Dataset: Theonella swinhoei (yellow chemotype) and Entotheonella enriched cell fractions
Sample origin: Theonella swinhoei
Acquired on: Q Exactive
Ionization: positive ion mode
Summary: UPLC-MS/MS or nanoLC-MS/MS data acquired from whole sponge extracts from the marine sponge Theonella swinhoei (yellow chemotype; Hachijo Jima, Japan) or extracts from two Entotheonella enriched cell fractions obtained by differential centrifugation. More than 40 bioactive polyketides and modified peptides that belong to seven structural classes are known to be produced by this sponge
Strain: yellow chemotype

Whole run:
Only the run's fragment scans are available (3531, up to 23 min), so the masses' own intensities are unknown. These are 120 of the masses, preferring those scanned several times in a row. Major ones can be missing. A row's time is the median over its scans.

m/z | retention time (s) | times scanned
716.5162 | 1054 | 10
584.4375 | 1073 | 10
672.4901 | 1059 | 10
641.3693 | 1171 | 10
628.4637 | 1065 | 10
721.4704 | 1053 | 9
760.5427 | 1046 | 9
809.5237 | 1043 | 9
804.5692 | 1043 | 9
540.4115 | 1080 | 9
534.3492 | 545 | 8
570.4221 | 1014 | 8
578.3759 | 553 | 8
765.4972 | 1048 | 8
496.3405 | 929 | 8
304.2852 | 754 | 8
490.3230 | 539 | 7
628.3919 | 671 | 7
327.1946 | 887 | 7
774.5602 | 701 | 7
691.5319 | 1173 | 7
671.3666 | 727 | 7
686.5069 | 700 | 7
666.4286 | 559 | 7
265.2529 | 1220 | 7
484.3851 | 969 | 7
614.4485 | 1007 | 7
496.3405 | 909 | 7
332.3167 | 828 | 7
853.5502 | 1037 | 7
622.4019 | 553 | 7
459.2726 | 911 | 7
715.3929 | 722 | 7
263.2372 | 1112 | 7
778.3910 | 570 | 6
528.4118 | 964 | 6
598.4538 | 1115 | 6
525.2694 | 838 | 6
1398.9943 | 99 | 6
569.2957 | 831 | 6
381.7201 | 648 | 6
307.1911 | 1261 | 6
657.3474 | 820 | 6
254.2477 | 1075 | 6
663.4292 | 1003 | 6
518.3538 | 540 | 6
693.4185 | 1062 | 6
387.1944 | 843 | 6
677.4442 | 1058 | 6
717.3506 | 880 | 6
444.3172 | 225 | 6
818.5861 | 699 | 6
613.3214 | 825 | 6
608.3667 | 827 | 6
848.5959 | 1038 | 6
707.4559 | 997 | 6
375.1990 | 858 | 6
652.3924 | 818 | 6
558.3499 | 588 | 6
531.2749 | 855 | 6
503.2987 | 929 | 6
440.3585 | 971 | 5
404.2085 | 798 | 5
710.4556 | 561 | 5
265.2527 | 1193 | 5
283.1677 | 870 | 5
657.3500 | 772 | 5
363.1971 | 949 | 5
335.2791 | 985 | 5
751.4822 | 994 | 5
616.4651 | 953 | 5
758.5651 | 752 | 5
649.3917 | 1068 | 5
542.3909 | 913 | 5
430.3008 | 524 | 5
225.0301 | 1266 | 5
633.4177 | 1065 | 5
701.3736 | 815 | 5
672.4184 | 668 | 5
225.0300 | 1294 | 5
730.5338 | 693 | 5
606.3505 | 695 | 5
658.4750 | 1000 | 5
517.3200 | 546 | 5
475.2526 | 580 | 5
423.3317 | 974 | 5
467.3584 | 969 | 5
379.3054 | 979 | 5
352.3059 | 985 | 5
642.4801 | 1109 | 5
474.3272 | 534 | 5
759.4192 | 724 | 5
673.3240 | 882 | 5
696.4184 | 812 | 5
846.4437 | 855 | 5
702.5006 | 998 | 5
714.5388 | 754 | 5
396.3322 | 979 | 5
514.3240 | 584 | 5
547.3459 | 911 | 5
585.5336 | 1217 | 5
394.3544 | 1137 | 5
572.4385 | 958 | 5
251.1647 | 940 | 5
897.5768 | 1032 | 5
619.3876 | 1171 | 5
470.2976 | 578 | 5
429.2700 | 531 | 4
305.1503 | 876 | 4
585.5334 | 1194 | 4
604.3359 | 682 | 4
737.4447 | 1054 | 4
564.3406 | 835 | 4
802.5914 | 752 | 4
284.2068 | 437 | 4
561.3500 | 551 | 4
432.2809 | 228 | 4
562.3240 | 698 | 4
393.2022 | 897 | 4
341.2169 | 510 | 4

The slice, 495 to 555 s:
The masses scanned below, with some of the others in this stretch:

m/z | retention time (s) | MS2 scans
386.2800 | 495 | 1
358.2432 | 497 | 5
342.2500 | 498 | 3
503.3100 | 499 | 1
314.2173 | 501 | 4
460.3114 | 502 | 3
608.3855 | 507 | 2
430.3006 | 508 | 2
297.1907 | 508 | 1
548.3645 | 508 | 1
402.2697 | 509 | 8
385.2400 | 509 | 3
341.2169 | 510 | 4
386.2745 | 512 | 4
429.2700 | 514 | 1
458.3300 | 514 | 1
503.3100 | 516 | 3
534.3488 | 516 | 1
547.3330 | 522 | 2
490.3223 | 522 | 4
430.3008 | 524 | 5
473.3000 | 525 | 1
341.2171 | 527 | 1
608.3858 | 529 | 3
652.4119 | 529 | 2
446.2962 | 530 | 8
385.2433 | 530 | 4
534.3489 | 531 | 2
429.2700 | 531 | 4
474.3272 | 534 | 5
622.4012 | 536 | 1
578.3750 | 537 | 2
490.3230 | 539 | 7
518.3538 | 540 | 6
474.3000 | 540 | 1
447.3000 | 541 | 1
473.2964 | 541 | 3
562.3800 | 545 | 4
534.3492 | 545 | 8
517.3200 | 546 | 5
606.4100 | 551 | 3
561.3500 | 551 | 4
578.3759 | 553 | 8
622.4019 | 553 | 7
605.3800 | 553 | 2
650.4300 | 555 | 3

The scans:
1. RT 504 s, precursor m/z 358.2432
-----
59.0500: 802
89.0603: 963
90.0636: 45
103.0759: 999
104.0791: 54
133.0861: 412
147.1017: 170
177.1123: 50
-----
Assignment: [M+NH4]+ of C15H32O8; best candidate, uncertain: COCCOCCOCCOCCOCCOCCOCCO. Likely class: Organooxygen compounds.
Structure candidates for C15H32O8 [M+NH4]+, most likely first:
  0.60 COCCOCCOCCOCCOCCOCCOCCO
  0.40 something else
Fragment ions:
  m/z 59.0500 C3H7O+
  m/z 89.0603 C4H9O2+
  m/z 103.0759 C5H11O2+
  m/z 147.1017 C7H15O3+
  m/z 177.1123 C8H17O4+

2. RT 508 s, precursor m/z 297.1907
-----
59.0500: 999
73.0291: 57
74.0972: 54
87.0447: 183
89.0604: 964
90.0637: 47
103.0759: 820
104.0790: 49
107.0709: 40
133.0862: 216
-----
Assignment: [M+H]+ of C13H28O7; best candidate, uncertain: hexaethylene glycol monomethyl ether, COCCOCCOCCOCCOCCOCCO.
Structure candidates for C13H28O7 [M+H]+, most likely first:
  0.70 hexaethylene glycol monomethyl ether, COCCOCCOCCOCCOCCOCCO
  0.30 something else
Fragment ions:
  m/z 59.0500 C3H7O+
  m/z 73.0291 C3H5O2+
  m/z 87.0447 C4H7O2+
  m/z 89.0604 C4H9O2+
  m/z 103.0759 C5H11O2+
  m/z 107.0709 C4H11O3+

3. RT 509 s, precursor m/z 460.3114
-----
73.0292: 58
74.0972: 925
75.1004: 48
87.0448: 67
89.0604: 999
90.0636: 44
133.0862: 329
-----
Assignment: Tentative composition C20H46NO10+.
Fragment ions:
  m/z 73.0292 C3H5O2+
  m/z 87.0448 C4H7O2+
  m/z 89.0604 C4H9O2+

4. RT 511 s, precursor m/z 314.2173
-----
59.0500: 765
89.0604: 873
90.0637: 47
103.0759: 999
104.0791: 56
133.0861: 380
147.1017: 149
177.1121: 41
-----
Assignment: Likely hexaethylene glycol monomethyl ether, COCCOCCOCCOCCOCCOCCO (C13H28O7, [M+NH4]+).
Structure candidates for C13H28O7 [M+NH4]+, most likely first:
  0.78 hexaethylene glycol monomethyl ether, COCCOCCOCCOCCOCCOCCO
  0.22 something else
Fragment ions:
  m/z 59.0500 C3H7O+
  m/z 89.0604 C4H9O2+
  m/z 103.0759 C5H11O2+
  m/z 147.1017 C7H15O3+

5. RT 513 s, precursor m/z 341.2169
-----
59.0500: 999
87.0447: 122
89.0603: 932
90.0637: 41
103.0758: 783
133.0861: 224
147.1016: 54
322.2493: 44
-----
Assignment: [M+H]+ of C15H32O8; best candidate, uncertain: COCCOCCOCCOCCOCCOCCOCCO.
Structure candidates for C15H32O8 [M+H]+, most likely first:
  0.66 COCCOCCOCCOCCOCCOCCOCCO
  0.34 something else
Fragment ions:
  m/z 59.0500 C3H7O+
  m/z 87.0447 C4H7O2+
  m/z 89.0603 C4H9O2+
  m/z 103.0758 C5H11O2+
  m/z 147.1016 C7H15O3+

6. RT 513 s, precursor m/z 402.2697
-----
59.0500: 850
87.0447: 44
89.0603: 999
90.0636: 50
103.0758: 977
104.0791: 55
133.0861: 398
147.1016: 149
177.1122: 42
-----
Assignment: Likely COCCOCCOCCOCCOCCOCCOCCOCCO (C17H36O9, [M+NH4]+). Likely class: Organooxygen compounds.
Structure candidates for C17H36O9 [M+NH4]+, most likely first:
  0.74 COCCOCCOCCOCCOCCOCCOCCOCCO
  0.26 something else
Fragment ions:
  m/z 59.0500 C3H7O+
  m/z 87.0447 C4H7O2+
  m/z 89.0603 C4H9O2+
  m/z 103.0758 C5H11O2+
  m/z 147.1016 C7H15O3+
  m/z 177.1122 C8H17O4+

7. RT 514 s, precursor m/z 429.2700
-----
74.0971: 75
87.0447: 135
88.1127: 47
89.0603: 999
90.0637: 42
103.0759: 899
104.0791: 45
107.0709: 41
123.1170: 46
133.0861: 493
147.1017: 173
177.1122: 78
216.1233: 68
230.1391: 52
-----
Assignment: Likely nonaethylene glycol monomethyl ether, COCCOCCOCCOCCOCCOCCOCCOCCOCCO (C19H40O10, [M+H]+). Likely class: Organooxygen compounds.
Structure candidates for C19H40O10 [M+H]+, most likely first:
  0.76 nonaethylene glycol monomethyl ether, COCCOCCOCCOCCOCCOCCOCCOCCOCCO
  0.24 something else
Fragment ions:
  m/z 87.0447 C4H7O2+
  m/z 89.0603 C4H9O2+
  m/z 103.0759 C5H11O2+
  m/z 107.0709 C4H11O3+
  m/z 123.1170 C9H15+
  m/z 147.1017 C7H15O3+
  m/z 177.1122 C8H17O4+

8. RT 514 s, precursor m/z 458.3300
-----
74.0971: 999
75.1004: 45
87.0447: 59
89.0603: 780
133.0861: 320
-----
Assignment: Tentative composition C21H48NO9+.
Fragment ions:
  m/z 87.0447 C4H7O2+
  m/z 89.0603 C4H9O2+

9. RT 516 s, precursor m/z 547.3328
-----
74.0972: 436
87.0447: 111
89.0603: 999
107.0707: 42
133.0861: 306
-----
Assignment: Likely dodecaethylene glycol, OCCOCCOCCOCCOCCOCCOCCOCCOCCOCCOCCOCCO (C24H50O13, [M+H]+).
Structure candidates for C24H50O13 [M+H]+, most likely first:
  0.81 dodecaethylene glycol, OCCOCCOCCOCCOCCOCCOCCOCCOCCOCCOCCOCCO
  0.19 something else
Fragment ions:
  m/z 87.0447 C4H7O2+
  m/z 89.0603 C4H9O2+
  m/z 107.0707 C4H11O3+

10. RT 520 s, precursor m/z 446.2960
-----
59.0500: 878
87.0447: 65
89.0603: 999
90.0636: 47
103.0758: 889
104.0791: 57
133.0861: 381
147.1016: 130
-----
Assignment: Likely nonaethylene glycol monomethyl ether, COCCOCCOCCOCCOCCOCCOCCOCCOCCO (C19H40O10, [M+NH4]+).
Structure candidates for C19H40O10 [M+NH4]+, most likely first:
  0.74 nonaethylene glycol monomethyl ether, COCCOCCOCCOCCOCCOCCOCCOCCOCCO
  0.26 something else
Fragment ions:
  m/z 59.0500 C3H7O+
  m/z 87.0447 C4H7O2+
  m/z 89.0603 C4H9O2+
  m/z 103.0758 C5H11O2+
  m/z 147.1016 C7H15O3+

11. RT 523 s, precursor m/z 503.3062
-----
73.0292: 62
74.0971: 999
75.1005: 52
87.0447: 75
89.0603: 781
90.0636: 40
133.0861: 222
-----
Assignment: The ion is C22H47O12+. Likely class: Organooxygen compounds. A better scan would help confirm this.
Fragment ions:
  m/z 73.0292 C3H5O2+
  m/z 87.0447 C4H7O2+
  m/z 89.0603 C4H9O2+

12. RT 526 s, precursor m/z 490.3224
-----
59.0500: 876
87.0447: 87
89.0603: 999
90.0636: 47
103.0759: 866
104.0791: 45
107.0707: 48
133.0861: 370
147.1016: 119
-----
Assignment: Likely COCCOCCOCCOCCOCCOCCOCCOCCOCCOCCO (C21H44O11, [M+NH4]+). Likely class: Organooxygen compounds.
Structure candidates for C21H44O11 [M+NH4]+, most likely first:
  0.73 COCCOCCOCCOCCOCCOCCOCCOCCOCCOCCO
  0.27 something else
Fragment ions:
  m/z 59.0500 C3H7O+
  m/z 87.0447 C4H7O2+
  m/z 89.0603 C4H9O2+
  m/z 103.0759 C5H11O2+
  m/z 107.0707 C4H11O3+
  m/z 147.1016 C7H15O3+

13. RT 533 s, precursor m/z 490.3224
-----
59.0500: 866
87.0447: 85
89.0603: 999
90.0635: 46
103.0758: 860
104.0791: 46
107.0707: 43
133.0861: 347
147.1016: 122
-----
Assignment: Likely COCCOCCOCCOCCOCCOCCOCCOCCOCCOCCO (C21H44O11, [M+NH4]+).
Structure candidates for C21H44O11 [M+NH4]+, most likely first:
  0.73 COCCOCCOCCOCCOCCOCCOCCOCCOCCOCCO
  0.27 something else
Fragment ions:
  m/z 59.0500 C3H7O+
  m/z 87.0447 C4H7O2+
  m/z 89.0603 C4H9O2+
  m/z 103.0758 C5H11O2+
  m/z 107.0707 C4H11O3+
  m/z 147.1016 C7H15O3+

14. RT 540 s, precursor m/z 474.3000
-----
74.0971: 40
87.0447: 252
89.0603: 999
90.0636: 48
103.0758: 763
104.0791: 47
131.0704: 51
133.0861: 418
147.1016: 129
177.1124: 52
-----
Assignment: [M+H]+ of C21H44O11; best candidate, uncertain: COCCOCCOCCOCCOCCOCCOCCOCCOCCOCCO. The selected precursor is its M+1 isotope peak.

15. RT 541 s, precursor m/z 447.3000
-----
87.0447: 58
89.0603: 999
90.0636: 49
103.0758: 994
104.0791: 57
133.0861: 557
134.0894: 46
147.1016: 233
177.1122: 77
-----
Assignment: Small ions: 103.0758 C5H11O2+, 89.0603 C4H9O2+, 87.0447 C4H7O2+. Commonly read as 89.0603 (polyethylene glycol unit), though other structures fit.

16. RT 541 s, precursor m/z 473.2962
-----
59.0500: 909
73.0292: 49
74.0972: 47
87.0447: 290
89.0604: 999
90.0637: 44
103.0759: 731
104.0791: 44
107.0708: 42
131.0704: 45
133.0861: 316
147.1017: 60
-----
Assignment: Appears at about the same time as scan 13, and together they fit one molecule, C21H44O11, as [M+NH4]+ there and [M+H]+ here. [M+H]+ of C21H44O11; best candidate, uncertain: COCCOCCOCCOCCOCCOCCOCCOCCOCCOCCO. Likely class: Organooxygen compounds.
Structure candidates for C21H44O11 [M+H]+, most likely first:
  0.53 COCCOCCOCCOCCOCCOCCOCCOCCOCCOCCO
  0.47 something else
Fragment ions:
  m/z 59.0500 C3H7O+
  m/z 73.0292 C3H5O2+
  m/z 87.0447 C4H7O2+
  m/z 89.0604 C4H9O2+
  m/z 103.0759 C5H11O2+
  m/z 107.0708 C4H11O3+
  m/z 131.0704 C6H11O3+
  m/z 147.1017 C7H15O3+

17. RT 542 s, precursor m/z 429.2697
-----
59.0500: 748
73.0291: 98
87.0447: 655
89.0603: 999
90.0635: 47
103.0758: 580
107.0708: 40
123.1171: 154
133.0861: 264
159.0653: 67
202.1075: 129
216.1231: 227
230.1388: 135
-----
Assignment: [M+H]+ of C19H40O10; best candidate, uncertain: nonaethylene glycol monomethyl ether, COCCOCCOCCOCCOCCOCCOCCOCCOCCO. Likely class: Organooxygen compounds.
Structure candidates for C19H40O10 [M+H]+, most likely first:
  0.51 nonaethylene glycol monomethyl ether, COCCOCCOCCOCCOCCOCCOCCOCCOCCO
  0.49 something else
Fragment ions:
  m/z 59.0500 C3H7O+
  m/z 73.0291 C3H5O2+
  m/z 87.0447 C4H7O2+
  m/z 89.0603 C4H9O2+
  m/z 103.0758 C5H11O2+
  m/z 107.0708 C4H11O3+
  m/z 123.1171 C9H15+
  m/z 159.0653 C7H11O4+

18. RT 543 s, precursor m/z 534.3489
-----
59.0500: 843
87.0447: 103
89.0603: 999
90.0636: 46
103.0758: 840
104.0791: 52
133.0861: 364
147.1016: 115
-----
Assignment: Likely COCCOCCOCCOCCOCCOCCOCCOCCOCCOCCOCCO (C23H48O12, [M+NH4]+).
Structure candidates for C23H48O12 [M+NH4]+, most likely first:
  0.72 COCCOCCOCCOCCOCCOCCOCCOCCOCCOCCOCCO
  0.28 something else
Fragment ions:
  m/z 59.0500 C3H7O+
  m/z 87.0447 C4H7O2+
  m/z 89.0603 C4H9O2+
  m/z 103.0758 C5H11O2+
  m/z 147.1016 C7H15O3+

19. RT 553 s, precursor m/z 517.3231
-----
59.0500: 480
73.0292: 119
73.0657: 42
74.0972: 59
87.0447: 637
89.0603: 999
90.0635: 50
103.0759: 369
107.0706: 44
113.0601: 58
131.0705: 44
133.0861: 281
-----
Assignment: Tentative composition C23H49O12+.
Structure candidates for C23H48O12 [M+H]+, most likely first:
  0.46 COCCOCCOCCOCCOCCOCCOCCOCCOCCOCCOCCO
  0.54 something else
Fragment ions:
  m/z 59.0500 C3H7O+
  m/z 73.0292 C3H5O2+
  m/z 73.0657 C4H9O+
  m/z 87.0447 C4H7O2+
  m/z 89.0603 C4H9O2+
  m/z 103.0759 C5H11O2+
  m/z 107.0706 C4H11O3+
  m/z 113.0601 C6H9O2+
  m/z 131.0705 C6H11O3+

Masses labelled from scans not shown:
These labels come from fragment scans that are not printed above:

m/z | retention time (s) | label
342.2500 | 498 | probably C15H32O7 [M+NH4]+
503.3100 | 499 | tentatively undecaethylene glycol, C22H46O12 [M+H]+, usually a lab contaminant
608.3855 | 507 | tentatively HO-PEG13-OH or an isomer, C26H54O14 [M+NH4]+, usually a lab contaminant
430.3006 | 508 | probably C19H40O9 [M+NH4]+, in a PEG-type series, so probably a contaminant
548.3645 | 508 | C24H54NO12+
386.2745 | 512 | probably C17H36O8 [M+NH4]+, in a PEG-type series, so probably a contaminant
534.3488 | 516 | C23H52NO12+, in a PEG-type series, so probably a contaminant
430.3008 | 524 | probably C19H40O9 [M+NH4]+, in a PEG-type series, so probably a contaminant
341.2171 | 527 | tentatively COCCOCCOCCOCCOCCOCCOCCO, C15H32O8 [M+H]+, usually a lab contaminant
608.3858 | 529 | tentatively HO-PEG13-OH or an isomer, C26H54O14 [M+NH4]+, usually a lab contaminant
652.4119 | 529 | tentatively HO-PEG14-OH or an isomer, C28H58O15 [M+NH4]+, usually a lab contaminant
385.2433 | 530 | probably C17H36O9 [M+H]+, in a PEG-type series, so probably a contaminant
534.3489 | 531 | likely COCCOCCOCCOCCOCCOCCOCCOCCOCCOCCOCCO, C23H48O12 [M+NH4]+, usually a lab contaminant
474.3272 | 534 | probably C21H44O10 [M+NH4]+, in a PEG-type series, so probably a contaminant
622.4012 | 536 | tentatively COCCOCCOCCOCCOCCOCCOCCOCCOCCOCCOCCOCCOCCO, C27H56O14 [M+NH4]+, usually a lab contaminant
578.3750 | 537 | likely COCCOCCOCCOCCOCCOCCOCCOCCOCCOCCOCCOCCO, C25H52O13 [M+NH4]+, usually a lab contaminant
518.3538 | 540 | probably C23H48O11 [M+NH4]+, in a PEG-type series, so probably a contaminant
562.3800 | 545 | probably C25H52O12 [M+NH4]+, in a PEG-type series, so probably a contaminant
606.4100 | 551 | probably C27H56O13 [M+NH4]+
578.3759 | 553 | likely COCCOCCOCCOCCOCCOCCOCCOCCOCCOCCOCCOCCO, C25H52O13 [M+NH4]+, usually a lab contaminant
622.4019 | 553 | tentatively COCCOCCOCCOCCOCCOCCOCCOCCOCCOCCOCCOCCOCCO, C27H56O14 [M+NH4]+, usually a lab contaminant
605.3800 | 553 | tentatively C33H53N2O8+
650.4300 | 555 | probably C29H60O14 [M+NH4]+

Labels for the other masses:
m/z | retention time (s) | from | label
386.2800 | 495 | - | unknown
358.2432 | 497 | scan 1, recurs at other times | tentatively COCCOCCOCCOCCOCCOCCOCCO, C15H32O8 [M+NH4]+, usually a lab contaminant (perhaps background, or a peak's tail)
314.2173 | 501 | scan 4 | likely hexaethylene glycol monomethyl ether, C13H28O7 [M+NH4]+, usually a lab contaminant
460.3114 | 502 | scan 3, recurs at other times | tentatively C20H46NO10+ (perhaps background, or a peak's tail)
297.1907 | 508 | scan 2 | tentatively hexaethylene glycol monomethyl ether, C13H28O7 [M+H]+, usually a lab contaminant
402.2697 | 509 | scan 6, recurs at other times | likely COCCOCCOCCOCCOCCOCCOCCOCCO, C17H36O9 [M+NH4]+, usually a lab contaminant (perhaps background, or a peak's tail)
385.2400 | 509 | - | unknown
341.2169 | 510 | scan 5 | tentatively COCCOCCOCCOCCOCCOCCOCCO, C15H32O8 [M+H]+, usually a lab contaminant
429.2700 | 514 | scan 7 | likely nonaethylene glycol monomethyl ether, C19H40O10 [M+H]+, usually a lab contaminant
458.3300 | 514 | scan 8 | tentatively C21H48NO9+
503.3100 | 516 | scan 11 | probably C22H47O12+
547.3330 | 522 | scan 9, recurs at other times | likely dodecaethylene glycol, C24H50O13 [M+H]+, usually a lab contaminant (perhaps background, or a peak's tail)
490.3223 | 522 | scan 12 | likely COCCOCCOCCOCCOCCOCCOCCOCCOCCOCCO, C21H44O11 [M+NH4]+, usually a lab contaminant
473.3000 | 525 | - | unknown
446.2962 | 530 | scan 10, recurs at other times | likely nonaethylene glycol monomethyl ether, C19H40O10 [M+NH4]+, usually a lab contaminant (perhaps background, or a peak's tail)
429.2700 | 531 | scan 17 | tentatively nonaethylene glycol monomethyl ether, C19H40O10 [M+H]+, usually a lab contaminant
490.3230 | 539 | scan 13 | likely COCCOCCOCCOCCOCCOCCOCCOCCOCCOCCO, C21H44O11 [M+NH4]+, usually a lab contaminant
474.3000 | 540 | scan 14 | perhaps an isotope peak of C21H45O11+
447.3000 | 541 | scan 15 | unknown
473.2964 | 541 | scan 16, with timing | probably [M+H]+ of the molecule that gives 490.3230 (likely COCCOCCOCCOCCOCCOCCOCCOCCOCCOCCO), usually a lab contaminant
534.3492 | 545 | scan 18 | likely COCCOCCOCCOCCOCCOCCOCCOCCOCCOCCOCCO, C23H48O12 [M+NH4]+, usually a lab contaminant
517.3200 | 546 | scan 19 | tentatively C23H49O12+
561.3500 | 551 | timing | probably [M+H]+ of the molecule that gives 578.3759 (likely COCCOCCOCCOCCOCCOCCOCCOCCOCCOCCOCCOCCO), usually a lab contaminant

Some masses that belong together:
- At 539 s, 2 masses probably come from one molecule, likely COCCOCCOCCOCCOCCOCCOCCOCCOCCOCCO (C21H44O11), usually a lab contaminant: 490.3230 [M+NH4]+ and 473.2964 [M+H]+.
- At 553 s, 2 masses probably come from one molecule, likely COCCOCCOCCOCCOCCOCCOCCOCCOCCOCCOCCOCCO (C25H52O13), usually a lab contaminant: 578.3759 [M+NH4]+ and 561.3500 [M+H]+.